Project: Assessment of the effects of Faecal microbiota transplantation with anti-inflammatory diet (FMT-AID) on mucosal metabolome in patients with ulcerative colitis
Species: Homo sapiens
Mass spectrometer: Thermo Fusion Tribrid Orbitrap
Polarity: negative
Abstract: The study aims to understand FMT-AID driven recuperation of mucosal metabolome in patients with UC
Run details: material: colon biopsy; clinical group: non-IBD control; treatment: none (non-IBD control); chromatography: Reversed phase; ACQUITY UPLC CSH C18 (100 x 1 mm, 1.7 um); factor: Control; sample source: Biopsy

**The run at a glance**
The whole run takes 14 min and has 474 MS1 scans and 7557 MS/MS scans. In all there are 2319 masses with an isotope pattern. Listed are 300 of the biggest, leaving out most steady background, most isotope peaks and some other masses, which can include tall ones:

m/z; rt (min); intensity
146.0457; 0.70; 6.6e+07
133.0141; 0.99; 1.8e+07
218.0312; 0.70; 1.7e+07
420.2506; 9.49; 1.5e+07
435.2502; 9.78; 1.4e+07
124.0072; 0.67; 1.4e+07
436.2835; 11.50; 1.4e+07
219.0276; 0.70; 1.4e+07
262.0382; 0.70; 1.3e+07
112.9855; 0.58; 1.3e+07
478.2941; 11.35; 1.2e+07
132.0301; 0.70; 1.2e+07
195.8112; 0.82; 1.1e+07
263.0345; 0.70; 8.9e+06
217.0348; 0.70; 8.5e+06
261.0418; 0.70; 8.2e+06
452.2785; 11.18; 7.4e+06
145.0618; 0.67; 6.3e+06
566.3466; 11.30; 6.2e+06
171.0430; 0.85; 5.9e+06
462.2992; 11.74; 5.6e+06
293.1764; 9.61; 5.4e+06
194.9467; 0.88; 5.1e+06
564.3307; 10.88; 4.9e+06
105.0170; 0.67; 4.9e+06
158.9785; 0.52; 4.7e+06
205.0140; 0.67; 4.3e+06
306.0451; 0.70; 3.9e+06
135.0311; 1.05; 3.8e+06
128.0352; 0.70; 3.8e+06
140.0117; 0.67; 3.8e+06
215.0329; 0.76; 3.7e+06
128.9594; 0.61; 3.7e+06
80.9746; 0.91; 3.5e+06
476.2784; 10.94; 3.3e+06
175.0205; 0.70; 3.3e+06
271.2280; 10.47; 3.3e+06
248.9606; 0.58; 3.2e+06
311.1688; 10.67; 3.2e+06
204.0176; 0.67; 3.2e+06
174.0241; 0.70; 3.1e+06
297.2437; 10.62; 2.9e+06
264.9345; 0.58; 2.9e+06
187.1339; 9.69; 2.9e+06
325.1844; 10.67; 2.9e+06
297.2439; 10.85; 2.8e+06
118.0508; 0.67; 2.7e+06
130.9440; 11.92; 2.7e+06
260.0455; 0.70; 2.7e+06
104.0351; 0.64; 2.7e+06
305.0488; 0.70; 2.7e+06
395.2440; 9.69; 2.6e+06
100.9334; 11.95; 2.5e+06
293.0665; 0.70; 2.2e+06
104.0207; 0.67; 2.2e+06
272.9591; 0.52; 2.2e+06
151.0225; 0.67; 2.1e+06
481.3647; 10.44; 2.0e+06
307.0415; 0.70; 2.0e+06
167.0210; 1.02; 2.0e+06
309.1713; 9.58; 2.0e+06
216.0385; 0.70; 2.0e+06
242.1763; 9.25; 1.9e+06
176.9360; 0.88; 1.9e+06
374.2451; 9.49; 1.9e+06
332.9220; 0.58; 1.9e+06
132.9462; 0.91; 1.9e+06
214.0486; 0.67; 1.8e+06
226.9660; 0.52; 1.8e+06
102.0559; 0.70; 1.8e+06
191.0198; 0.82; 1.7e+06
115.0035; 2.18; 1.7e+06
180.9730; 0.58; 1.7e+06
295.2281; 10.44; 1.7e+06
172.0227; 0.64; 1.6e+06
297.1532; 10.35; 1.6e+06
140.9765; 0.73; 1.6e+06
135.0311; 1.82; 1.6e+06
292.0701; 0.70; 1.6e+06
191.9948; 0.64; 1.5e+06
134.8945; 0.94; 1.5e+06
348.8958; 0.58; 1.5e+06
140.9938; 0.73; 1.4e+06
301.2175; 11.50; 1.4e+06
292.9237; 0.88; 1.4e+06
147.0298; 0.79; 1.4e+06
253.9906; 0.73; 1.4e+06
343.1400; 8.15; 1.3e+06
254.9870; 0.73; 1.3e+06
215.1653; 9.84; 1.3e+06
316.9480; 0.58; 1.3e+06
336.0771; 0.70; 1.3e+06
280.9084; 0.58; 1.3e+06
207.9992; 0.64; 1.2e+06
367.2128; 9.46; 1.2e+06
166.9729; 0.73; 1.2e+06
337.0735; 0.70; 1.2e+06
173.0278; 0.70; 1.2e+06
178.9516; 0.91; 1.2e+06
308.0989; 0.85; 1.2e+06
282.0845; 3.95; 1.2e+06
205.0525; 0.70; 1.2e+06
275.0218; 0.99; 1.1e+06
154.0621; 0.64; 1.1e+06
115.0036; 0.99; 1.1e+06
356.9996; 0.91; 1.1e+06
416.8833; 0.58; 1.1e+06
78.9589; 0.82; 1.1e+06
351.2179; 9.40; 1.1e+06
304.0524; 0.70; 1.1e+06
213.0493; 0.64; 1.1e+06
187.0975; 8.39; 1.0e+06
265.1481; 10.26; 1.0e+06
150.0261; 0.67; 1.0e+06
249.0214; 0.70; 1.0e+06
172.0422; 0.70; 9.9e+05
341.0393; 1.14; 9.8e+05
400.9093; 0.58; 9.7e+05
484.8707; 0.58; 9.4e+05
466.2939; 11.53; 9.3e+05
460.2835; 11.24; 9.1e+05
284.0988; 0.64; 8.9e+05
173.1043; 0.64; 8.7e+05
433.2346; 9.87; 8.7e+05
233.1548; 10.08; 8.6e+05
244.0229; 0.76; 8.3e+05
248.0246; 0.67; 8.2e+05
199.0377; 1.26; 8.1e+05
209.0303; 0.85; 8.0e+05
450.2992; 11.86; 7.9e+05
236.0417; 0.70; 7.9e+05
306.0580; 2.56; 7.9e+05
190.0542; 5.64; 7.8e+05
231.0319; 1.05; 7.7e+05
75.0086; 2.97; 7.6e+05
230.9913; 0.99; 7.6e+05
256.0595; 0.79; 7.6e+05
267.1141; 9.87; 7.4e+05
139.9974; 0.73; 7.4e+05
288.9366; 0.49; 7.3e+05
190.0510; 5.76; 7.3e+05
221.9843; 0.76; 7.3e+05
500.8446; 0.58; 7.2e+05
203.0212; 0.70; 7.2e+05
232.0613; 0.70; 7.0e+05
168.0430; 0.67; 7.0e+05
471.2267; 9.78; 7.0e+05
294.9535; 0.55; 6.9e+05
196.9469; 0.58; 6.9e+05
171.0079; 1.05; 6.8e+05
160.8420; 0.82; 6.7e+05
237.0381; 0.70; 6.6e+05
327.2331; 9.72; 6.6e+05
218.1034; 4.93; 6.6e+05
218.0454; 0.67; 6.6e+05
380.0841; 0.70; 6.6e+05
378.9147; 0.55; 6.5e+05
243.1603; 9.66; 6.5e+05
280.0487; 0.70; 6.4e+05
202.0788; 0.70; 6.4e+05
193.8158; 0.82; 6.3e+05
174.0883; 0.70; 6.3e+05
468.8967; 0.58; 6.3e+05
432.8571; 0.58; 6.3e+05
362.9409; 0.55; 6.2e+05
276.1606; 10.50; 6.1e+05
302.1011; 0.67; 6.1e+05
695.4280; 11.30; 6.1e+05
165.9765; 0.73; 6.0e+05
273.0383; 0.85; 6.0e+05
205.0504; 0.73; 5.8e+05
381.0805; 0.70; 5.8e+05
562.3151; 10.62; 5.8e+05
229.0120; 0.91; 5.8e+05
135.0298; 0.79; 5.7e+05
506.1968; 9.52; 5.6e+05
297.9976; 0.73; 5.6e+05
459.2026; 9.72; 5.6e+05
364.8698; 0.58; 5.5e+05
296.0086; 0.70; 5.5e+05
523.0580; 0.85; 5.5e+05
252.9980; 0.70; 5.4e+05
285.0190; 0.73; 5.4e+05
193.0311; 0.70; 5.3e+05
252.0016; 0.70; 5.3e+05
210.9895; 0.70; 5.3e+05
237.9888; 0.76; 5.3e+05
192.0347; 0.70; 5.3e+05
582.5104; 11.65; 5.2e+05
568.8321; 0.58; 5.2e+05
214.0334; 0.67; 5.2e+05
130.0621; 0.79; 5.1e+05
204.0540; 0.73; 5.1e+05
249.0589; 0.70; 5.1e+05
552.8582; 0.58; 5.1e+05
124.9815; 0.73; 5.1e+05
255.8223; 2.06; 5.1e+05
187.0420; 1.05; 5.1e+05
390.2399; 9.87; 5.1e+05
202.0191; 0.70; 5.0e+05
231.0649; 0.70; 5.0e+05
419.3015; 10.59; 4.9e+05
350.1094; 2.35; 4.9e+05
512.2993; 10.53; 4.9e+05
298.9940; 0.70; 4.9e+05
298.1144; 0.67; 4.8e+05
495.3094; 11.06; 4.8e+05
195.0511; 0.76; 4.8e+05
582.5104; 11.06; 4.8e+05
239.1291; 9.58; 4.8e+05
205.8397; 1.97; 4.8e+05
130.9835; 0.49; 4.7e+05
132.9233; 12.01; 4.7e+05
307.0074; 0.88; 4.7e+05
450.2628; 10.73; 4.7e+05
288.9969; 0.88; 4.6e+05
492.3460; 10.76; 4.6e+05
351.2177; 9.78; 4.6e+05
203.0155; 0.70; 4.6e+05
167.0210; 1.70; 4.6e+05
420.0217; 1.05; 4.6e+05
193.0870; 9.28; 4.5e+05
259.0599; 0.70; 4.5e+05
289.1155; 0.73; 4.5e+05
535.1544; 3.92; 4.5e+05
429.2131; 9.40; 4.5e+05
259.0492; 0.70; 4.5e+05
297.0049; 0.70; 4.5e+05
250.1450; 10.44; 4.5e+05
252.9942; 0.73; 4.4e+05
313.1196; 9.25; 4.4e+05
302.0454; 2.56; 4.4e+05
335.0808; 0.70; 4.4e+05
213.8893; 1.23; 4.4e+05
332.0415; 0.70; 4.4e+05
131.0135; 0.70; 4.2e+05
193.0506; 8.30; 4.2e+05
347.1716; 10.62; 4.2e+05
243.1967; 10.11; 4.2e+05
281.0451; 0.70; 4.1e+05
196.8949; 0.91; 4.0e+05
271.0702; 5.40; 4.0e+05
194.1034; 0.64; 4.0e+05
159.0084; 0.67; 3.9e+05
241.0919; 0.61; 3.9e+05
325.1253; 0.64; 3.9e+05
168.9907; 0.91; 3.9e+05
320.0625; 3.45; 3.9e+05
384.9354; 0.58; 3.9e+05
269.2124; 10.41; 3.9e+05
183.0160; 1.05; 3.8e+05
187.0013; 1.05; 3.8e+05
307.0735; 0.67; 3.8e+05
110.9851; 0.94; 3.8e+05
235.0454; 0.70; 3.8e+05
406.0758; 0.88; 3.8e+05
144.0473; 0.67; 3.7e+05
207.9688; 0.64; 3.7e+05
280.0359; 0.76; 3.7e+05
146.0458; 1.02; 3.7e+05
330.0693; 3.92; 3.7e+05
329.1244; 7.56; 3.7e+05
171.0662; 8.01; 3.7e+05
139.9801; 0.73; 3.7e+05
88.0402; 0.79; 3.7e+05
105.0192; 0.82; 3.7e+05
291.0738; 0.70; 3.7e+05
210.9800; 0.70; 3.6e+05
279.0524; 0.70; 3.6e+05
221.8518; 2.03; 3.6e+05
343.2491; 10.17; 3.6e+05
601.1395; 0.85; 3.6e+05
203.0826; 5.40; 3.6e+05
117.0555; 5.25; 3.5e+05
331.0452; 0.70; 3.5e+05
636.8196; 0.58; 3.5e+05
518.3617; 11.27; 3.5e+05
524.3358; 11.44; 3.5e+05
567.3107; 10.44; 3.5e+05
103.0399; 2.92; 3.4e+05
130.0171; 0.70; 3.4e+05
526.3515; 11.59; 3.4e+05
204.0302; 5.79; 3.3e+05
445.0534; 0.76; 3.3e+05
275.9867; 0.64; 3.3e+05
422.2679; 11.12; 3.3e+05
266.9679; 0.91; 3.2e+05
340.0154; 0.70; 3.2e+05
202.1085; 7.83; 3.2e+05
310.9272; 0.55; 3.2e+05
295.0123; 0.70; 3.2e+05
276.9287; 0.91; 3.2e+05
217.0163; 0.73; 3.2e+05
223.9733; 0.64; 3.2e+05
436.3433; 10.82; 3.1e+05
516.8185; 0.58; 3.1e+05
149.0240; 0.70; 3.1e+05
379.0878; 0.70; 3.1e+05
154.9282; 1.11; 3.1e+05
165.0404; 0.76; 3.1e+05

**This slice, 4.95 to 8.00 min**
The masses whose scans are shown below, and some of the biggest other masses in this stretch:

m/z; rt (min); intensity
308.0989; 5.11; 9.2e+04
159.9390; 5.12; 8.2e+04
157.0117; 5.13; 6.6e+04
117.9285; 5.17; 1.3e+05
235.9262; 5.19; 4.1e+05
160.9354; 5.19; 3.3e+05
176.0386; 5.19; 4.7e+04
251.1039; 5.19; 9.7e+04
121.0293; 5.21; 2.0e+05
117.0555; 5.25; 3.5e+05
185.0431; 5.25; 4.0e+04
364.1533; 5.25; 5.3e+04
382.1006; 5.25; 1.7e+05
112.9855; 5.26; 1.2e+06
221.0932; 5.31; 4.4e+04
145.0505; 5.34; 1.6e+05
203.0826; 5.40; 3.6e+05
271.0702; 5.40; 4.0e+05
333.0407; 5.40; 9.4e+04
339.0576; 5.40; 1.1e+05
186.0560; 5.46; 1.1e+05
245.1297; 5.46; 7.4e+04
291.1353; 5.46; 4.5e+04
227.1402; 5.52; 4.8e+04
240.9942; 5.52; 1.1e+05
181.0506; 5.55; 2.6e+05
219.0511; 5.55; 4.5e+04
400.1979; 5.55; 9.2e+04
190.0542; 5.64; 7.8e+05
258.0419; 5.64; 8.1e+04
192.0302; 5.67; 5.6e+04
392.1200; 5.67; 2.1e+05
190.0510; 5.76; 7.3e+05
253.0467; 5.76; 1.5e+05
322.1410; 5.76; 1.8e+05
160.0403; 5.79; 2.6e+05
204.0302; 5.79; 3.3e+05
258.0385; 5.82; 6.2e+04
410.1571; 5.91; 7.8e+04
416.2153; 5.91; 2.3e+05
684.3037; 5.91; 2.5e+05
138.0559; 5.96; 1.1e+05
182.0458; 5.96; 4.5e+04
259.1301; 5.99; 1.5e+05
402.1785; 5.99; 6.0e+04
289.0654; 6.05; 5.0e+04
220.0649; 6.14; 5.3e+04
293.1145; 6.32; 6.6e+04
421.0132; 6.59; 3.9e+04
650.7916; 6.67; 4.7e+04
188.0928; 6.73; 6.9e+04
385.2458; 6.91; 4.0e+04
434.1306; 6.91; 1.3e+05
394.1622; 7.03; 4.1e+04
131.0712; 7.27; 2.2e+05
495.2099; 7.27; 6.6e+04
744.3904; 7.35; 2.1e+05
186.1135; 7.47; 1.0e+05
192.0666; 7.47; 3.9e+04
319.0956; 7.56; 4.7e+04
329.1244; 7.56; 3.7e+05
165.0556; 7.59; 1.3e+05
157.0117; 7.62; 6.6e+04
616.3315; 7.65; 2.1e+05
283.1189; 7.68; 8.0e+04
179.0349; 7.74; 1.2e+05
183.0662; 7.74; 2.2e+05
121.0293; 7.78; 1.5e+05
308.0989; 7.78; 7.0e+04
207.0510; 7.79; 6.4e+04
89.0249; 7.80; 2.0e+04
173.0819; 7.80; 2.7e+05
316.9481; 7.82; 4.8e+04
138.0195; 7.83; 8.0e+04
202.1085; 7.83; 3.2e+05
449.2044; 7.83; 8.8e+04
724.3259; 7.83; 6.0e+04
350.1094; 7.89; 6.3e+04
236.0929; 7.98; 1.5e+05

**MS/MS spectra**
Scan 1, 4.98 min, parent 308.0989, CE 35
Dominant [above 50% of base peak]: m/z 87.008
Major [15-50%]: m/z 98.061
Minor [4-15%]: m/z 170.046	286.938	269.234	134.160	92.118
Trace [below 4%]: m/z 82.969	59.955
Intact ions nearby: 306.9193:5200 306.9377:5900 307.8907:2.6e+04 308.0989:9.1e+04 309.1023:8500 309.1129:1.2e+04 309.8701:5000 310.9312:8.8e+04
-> Tentatively N-acetylneuraminate, CC(=O)NC1C(O)CC(O)(C(=O)O)OC1C(O)C(O)CO (C11H19NO9, [M-H]-). Class: Organooxygen compounds.
Possible structures for C11H19NO9 [M-H]- (probability): N-acetylneuraminate, CC(=O)NC1C(O)CC(O)(C(=O)O)OC1C(O)C(O)CO, p=0.52; Aceneuramic acid, CC(=O)NC(C(O)CC(=O)C(=O)O)C(O)C(O)C(O)CO, p=0.08; none of these, p=0.40

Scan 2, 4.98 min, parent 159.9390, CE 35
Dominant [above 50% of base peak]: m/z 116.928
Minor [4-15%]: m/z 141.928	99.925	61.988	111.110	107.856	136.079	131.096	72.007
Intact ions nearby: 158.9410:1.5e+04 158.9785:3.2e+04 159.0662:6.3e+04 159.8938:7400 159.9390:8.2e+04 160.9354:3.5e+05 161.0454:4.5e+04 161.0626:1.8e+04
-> Reads as inorganic or metal-containing ion.

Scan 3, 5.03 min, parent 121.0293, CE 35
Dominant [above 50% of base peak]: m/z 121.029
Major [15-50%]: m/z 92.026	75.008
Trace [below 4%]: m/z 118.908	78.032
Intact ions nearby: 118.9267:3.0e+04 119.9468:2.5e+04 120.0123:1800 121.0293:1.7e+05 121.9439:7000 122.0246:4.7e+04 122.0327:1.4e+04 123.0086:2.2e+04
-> Ion formula probably C7H5O2-.
Possible structures for C7H6O2 [M-H]- (probability): 4-hydroxybenzaldehyde, O=Cc1ccc(O)cc1, p=0.36; none of these, p=0.64

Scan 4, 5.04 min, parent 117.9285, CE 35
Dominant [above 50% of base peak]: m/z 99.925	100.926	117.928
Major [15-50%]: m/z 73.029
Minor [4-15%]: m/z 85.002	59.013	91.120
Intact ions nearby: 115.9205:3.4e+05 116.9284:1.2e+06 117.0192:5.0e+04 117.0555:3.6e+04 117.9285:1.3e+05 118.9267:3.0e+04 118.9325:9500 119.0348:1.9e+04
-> Reads as inorganic or metal-containing ion.

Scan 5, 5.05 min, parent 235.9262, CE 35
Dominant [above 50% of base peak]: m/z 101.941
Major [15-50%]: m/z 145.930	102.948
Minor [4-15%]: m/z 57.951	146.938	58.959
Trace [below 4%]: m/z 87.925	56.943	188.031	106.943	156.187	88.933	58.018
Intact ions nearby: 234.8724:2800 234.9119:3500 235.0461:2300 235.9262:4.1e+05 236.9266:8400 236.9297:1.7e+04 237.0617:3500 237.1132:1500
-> Reads as inorganic or metal-containing ion.

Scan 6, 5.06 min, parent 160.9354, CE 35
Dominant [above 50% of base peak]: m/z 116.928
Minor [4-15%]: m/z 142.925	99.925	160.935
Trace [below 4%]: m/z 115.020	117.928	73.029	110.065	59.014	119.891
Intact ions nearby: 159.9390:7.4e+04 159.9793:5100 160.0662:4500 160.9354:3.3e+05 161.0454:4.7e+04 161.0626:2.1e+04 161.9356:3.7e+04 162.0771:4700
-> Reads as inorganic or metal-containing ion.

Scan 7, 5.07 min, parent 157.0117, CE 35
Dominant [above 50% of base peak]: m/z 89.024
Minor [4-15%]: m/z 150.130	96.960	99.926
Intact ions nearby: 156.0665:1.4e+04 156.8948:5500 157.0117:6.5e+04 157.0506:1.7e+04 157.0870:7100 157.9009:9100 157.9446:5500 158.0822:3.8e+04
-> Ion formula probably C4H6NaO5-. This ion alone may not settle the call.

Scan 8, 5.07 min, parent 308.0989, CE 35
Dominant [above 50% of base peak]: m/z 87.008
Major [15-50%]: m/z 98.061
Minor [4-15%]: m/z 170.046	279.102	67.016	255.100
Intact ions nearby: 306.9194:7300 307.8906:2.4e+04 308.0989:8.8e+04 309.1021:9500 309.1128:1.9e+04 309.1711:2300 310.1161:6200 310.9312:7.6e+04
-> Tentatively N-acetylneuraminate, CC(=O)NC1C(O)CC(O)(C(=O)O)OC1C(O)C(O)CO (C11H19NO9, [M-H]-).
Possible structures for C11H19NO9 [M-H]- (probability): N-acetylneuraminate, CC(=O)NC1C(O)CC(O)(C(=O)O)OC1C(O)C(O)CO, p=0.52; Aceneuramic acid, CC(=O)NC(C(O)CC(=O)C(=O)O)C(O)C(O)C(O)CO, p=0.08; none of these, p=0.40

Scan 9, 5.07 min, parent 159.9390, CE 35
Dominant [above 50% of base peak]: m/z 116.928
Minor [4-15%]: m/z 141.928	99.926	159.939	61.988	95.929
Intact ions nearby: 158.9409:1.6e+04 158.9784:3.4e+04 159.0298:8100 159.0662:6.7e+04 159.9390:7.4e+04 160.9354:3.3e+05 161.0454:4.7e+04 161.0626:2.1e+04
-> Reads as inorganic or metal-containing ion.

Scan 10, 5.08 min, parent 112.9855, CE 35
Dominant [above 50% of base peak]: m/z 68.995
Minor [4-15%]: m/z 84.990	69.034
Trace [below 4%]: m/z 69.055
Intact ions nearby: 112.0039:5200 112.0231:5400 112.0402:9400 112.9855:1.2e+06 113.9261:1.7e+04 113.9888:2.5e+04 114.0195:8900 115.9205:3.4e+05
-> Mass differences fit CO to 84.990, CO2 to 68.995. Likely Trifluoroacetic acid, O=C(O)C(F)(F)F (C2HF3O2, [M-H]-). Class: Carboxylic acids and derivatives.
Possible structures for C2HF3O2 [M-H]- (probability): Trifluoroacetic acid, O=C(O)C(F)(F)F, p=0.81; none of these, p=0.19

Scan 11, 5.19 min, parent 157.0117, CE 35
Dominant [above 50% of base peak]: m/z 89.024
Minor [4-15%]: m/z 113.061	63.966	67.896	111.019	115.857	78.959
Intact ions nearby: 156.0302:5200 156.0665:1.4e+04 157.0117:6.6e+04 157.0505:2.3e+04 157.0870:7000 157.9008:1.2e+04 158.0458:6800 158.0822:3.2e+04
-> The ion is C4H6NaO5-. This ion alone may not settle the call.

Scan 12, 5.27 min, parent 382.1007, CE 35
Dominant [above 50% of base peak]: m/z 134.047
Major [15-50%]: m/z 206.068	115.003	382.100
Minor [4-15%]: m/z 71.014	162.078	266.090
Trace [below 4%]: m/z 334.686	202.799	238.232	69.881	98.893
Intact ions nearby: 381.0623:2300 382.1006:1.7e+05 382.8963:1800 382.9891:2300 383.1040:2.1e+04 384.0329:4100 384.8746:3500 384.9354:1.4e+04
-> Putatively S-N6-succinyladenosine (C14H17N5O8, [M-H]-): O=C(O)CC(Nc1ncnc2c1ncn2C1OC(CO)C(O)C1O)C(=O)O

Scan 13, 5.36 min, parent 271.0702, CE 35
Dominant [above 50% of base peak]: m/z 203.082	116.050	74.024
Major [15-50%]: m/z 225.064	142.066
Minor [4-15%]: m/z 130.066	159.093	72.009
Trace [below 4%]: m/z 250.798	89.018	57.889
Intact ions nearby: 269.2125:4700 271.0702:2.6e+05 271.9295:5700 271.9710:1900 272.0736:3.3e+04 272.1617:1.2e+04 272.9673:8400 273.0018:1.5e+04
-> The ion is C12H12N2NaO4-. This ion alone may not settle the call.

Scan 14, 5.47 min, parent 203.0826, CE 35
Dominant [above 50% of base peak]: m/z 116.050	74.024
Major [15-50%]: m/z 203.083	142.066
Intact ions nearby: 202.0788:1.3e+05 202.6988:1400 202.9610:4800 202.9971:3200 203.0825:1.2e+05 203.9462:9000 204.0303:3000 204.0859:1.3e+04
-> Appears at about the same time as scan 13, which has this ion among its fragments, so it may be a piece formed before the scan. Without that clue: Tryptophan, NC(Cc1c[nH]c2ccccc12)C(=O)O; C11H12N2O2, [M-H]-. No standard was run. Class: Indoles and derivatives.
Possible structures for C11H12N2O2 [M-H]- (probability): Tryptophan, NC(Cc1c[nH]c2ccccc12)C(=O)O, p=0.90; none of these, p=0.10

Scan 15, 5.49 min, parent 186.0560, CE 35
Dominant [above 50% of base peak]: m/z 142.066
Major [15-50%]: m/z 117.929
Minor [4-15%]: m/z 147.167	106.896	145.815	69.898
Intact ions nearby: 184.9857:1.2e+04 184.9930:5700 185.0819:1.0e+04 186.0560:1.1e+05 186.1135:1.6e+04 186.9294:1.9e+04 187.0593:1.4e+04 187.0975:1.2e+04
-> Ion C11H8NO2-, likely [M-H]- of C11H9NO2; structure open.
Possible structures for C11H9NO2 [M-H]- (probability): 3-amino-2-naphthoic acid, Nc1cc2ccccc2cc1C(=O)O, p=0.21; Indoleacrylic acid, O=C(O)C=Cc1c[nH]c2ccccc12, p=0.04; none of these, p=0.75

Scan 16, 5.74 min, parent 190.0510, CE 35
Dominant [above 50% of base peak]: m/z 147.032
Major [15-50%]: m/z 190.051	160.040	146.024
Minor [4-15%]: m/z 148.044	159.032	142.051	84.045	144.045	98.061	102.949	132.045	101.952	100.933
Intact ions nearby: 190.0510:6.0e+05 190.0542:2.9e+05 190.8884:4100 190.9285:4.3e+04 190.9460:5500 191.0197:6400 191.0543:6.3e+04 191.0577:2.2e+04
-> The ion is C10H8NO3-.

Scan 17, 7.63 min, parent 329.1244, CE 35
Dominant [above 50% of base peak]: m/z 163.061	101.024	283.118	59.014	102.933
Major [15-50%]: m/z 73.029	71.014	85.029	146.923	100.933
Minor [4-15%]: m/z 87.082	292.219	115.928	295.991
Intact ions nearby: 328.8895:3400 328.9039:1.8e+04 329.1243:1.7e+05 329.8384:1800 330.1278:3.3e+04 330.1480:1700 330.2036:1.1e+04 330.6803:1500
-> The ion is C15H21O8-.

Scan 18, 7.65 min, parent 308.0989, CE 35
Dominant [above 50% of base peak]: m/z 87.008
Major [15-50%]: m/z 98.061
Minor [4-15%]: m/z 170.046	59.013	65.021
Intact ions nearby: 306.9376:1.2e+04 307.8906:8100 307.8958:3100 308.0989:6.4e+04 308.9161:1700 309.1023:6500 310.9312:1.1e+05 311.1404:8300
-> The ion is C11H18NO9-. Class: Organooxygen compounds.

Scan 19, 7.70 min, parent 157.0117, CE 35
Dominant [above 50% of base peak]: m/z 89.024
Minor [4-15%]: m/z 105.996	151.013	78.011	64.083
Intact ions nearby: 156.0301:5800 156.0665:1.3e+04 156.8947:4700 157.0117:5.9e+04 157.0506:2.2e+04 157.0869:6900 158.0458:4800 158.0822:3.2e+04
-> The ion is C4H6NaO5-. This ion alone may not settle the call.

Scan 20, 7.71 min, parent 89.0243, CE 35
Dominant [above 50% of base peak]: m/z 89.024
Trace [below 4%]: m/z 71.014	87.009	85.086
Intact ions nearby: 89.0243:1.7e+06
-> The ion is C3H5O3-.
Possible structures for C3H6O3 [M-H]- (probability): Dihydroxyacetone, O=C(CO)CO, p=0.22; 1,1-dihydroxypropan-2-one, CC(=O)C(O)O, p=0.04; Lactic acid, CC(O)C(=O)O, p=0.04; none of these, p=0.70

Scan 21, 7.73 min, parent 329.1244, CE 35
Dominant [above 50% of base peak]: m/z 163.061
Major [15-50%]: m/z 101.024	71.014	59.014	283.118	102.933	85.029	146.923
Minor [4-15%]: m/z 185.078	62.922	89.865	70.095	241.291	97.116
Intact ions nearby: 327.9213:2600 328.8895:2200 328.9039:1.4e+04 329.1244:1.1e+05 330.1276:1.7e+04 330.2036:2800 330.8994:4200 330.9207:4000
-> The ion is C15H21O8-.

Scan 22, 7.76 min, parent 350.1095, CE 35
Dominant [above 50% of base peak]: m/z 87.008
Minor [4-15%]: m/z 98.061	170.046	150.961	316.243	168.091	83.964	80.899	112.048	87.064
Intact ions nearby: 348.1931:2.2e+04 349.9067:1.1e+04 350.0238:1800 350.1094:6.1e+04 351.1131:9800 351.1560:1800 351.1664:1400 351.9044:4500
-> Ion C13H20NO10-, likely [M-H]- of C13H21NO10; structure open. Class: Organooxygen compounds.
Possible structures for C13H21NO10 [M-H]- (probability): N-Acetyl-9-O-acetylneuraminic acid, CC(=O)NC1C(O)CC(O)(C(=O)O)OC1C(O)C(O)COC(C)=O, p=0.47; 7-O-Acetyl-N-acetylneuraminic acid, CC(=O)NC1C(O)CC(O)(C(=O)O)OC1C(OC(C)=O)C(O)CO, p=0.10; CC(=O)NC(C(O)CC(=O)C(=O)O)C(O)C(O)C(O)COC(C)=O, p=0.05; CC(=O)NC1C(O)CC(O)(C(=O)O)OC1C(O)C(CO)OC(C)=O, p=0.04; CC(=O)NC1C(OC(C)=O)CC(O)(C(=O)O)OC1C(O)C(O)CO, p=0.03; none of these, p=0.31

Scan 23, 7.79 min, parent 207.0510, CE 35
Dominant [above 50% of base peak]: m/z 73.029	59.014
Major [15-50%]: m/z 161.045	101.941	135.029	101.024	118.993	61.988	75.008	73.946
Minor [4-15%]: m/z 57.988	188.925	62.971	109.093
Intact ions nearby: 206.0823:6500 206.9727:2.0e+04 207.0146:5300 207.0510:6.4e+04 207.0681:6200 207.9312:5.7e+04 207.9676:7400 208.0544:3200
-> The ion is C7H11O7-.

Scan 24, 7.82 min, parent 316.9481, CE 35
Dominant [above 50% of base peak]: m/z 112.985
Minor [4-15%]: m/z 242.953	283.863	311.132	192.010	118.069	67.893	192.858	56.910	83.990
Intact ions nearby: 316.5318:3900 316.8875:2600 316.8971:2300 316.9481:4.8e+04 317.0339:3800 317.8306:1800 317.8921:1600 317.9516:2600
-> Reads as inorganic or metal-containing ion.

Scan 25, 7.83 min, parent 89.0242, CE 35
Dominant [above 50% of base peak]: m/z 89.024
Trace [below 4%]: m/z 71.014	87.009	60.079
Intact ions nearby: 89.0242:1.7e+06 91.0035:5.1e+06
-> The ion is C3H5O3-.

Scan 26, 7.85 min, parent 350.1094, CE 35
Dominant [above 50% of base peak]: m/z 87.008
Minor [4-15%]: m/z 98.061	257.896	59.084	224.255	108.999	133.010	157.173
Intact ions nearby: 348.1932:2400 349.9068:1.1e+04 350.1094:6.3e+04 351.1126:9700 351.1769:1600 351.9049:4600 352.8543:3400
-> Ion C13H20NO10-, likely [M-H]- of C13H21NO10; structure open. Class: Organooxygen compounds.
Possible structures for C13H21NO10 [M-H]- (probability): N-Acetyl-9-O-acetylneuraminic acid, CC(=O)NC1C(O)CC(O)(C(=O)O)OC1C(O)C(O)COC(C)=O, p=0.49; 7-O-Acetyl-N-acetylneuraminic acid, CC(=O)NC1C(O)CC(O)(C(=O)O)OC1C(OC(C)=O)C(O)CO, p=0.11; CC(=O)NC1C(OC(C)=O)CC(O)(C(=O)O)OC1C(O)C(O)CO, p=0.06; CC(=O)NC1C(O)CC(O)(C(=O)O)OC1C(O)C(CO)OC(C)=O, p=0.04; none of these, p=0.30

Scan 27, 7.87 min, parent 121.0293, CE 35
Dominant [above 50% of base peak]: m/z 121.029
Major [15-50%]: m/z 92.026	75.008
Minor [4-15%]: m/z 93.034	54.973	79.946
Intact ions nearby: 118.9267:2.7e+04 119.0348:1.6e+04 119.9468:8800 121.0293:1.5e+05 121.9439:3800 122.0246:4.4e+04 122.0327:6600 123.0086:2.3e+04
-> Mass differences fit CO to 93.034. [M-H]- of C7H6O2; a weak lead is 4-hydroxybenzaldehyde, O=Cc1ccc(O)cc1 or something close to it. Class: Organooxygen compounds.
Possible structures for C7H6O2 [M-H]- (probability): 4-hydroxybenzaldehyde, O=Cc1ccc(O)cc1, p=0.49; 3-Hydroxybenzaldehyde, O=Cc1cccc(O)c1, p=0.18; 3-(hydroxymethylidene)cyclopenta-1,4-diene-1-carbaldehyde, O=CC1=CC(=CO)C=C1, p=0.04; none of these, p=0.29

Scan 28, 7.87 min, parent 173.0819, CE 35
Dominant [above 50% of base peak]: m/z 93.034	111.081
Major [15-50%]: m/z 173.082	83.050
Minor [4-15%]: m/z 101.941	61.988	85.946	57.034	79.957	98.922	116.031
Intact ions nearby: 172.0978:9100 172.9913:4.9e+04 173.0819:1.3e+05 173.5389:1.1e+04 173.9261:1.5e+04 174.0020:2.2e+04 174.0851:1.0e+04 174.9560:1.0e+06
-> The ion is C8H13O4-. Class: Fatty Acyls.

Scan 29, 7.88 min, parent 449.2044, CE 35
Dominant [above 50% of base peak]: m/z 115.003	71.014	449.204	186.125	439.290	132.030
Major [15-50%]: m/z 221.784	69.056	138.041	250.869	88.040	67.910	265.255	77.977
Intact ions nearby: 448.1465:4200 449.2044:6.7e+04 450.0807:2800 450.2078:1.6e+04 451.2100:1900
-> The ion is C21H29N4O7-. This scan alone may not settle the call.

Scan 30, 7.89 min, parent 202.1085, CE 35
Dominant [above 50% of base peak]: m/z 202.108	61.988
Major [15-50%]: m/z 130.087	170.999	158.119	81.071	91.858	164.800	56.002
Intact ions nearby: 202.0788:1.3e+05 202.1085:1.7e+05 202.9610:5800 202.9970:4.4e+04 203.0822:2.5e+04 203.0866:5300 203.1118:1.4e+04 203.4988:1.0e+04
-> The ion is C9H16NO4-.

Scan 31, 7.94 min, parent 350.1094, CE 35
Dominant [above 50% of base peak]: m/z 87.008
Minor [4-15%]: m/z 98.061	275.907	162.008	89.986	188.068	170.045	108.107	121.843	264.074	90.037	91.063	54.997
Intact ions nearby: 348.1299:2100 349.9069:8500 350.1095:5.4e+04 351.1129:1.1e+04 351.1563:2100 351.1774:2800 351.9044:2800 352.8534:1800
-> Ion C13H20NO10-, likely [M-H]- of C13H21NO10; structure open.
Possible structures for C13H21NO10 [M-H]- (probability): N-Acetyl-9-O-acetylneuraminic acid, CC(=O)NC1C(O)CC(O)(C(=O)O)OC1C(O)C(O)COC(C)=O, p=0.22; 7-O-Acetyl-N-acetylneuraminic acid, CC(=O)NC1C(O)CC(O)(C(=O)O)OC1C(OC(C)=O)C(O)CO, p=0.07; CC(=O)NC1C(OC(C)=O)CC(O)(C(=O)O)OC1C(O)C(O)CO, p=0.06; none of these, p=0.65

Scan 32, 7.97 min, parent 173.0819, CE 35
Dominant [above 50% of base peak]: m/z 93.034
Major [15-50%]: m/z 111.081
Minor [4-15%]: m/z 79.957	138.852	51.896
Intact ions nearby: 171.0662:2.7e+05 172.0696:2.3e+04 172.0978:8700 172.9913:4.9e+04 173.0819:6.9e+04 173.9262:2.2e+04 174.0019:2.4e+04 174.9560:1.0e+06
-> The ion is C8H13O4-.

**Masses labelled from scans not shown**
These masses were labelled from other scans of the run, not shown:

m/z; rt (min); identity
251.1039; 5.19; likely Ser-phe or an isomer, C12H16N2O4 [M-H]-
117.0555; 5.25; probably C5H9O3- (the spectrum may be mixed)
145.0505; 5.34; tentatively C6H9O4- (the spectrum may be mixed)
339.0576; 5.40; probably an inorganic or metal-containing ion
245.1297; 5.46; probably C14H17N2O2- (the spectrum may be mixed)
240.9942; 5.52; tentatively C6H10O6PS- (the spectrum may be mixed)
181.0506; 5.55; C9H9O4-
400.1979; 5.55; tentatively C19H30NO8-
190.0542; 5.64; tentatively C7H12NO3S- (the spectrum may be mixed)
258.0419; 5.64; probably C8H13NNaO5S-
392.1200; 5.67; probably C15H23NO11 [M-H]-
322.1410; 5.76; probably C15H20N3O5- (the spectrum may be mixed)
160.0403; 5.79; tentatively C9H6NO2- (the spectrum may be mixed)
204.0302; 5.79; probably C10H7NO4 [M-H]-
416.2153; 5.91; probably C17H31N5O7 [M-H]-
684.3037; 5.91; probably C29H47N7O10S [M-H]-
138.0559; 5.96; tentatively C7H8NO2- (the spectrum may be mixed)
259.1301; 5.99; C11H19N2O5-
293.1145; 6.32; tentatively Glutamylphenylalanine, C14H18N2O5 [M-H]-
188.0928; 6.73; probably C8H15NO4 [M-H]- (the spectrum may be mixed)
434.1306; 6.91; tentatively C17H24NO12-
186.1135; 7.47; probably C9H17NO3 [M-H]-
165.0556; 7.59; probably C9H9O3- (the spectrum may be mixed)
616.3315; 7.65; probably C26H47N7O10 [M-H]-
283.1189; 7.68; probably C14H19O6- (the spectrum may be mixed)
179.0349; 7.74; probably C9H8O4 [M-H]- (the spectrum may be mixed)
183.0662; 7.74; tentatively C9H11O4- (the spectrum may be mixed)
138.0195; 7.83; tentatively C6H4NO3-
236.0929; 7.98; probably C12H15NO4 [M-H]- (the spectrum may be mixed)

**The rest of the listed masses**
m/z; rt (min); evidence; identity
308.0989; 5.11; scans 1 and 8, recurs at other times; tentatively N-acetylneuraminate, C11H19NO9 [M-H]- (perhaps background, or a peak's tail)
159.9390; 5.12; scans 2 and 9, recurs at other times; probably an inorganic or metal-containing ion (perhaps background, or a peak's tail)
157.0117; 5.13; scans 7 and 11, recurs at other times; tentatively C4H6NaO5- (perhaps background, or a peak's tail)
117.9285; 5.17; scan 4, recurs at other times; probably an inorganic or metal-containing ion (perhaps background, or a peak's tail)
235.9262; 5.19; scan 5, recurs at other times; probably an inorganic or metal-containing ion (perhaps background, or a peak's tail)
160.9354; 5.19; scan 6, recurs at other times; probably an inorganic or metal-containing ion (perhaps background, or a peak's tail)
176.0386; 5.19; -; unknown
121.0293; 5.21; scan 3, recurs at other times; tentatively C7H5O2- (perhaps background, or a peak's tail)
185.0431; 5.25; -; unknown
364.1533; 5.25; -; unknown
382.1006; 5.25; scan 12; putatively S-N6-succinyladenosine, C14H17N5O8 [M-H]-
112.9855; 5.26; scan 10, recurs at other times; likely Trifluoroacetic acid, C2HF3O2 [M-H]-, usually a lab contaminant (perhaps background, or a peak's tail)
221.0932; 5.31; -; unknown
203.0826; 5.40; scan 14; Tryptophan, C11H12N2O2 [M-H]-
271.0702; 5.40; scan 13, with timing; probably [M-H+HCOONa]- of the molecule that gives 203.0826 (Tryptophan)
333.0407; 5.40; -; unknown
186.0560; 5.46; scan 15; probably C11H9NO2 [M-H]-
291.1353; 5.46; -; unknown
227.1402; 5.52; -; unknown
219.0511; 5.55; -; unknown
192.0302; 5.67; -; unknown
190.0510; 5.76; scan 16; C10H8NO3-, which with 253.0467 and 258.0385 fits [M-H]- of C10H9NO3
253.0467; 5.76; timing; probably [M+NO3]- of the molecule that gives 190.0510 (C10H9NO3)
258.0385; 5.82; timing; probably [M-H+HCOONa]- of the molecule that gives 190.0510 (C10H9NO3)
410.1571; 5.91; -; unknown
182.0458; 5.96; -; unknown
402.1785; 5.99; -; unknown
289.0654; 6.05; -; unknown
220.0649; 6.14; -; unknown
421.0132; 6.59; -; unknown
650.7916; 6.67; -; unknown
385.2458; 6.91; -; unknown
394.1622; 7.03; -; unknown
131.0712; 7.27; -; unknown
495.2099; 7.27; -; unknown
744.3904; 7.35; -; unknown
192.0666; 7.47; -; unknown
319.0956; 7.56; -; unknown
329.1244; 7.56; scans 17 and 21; C15H21O8-
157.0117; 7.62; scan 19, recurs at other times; probably C4H6NaO5- (perhaps background, or a peak's tail)
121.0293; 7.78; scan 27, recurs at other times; tentatively 4-hydroxybenzaldehyde or an isomer, C7H6O2 [M-H]- (perhaps background, or a peak's tail)
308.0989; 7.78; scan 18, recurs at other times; C11H18NO9- (perhaps background, or a peak's tail)
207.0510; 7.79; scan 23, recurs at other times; C7H11O7- (perhaps background, or a peak's tail)
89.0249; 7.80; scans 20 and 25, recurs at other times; C3H5O3- (perhaps background, or a peak's tail)
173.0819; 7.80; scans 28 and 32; C8H13O4-
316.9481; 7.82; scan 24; probably an inorganic or metal-containing ion
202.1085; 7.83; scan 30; C9H16NO4-
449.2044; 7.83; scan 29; probably C21H29N4O7-
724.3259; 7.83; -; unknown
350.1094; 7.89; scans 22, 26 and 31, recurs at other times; probably C13H21NO10 [M-H]- (perhaps background, or a peak's tail)

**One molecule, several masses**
- At 5.40 min, 2 masses probably come from one molecule, Tryptophan (C11H12N2O2): 203.0826 [M-H]- and 271.0702 [M-H+HCOONa]-.
- At 5.76 min, 3 masses probably come from one molecule, C10H9NO3: 190.0510 [M-H]-, 253.0467 [M+NO3]- and 258.0385 [M-H+HCOONa]-.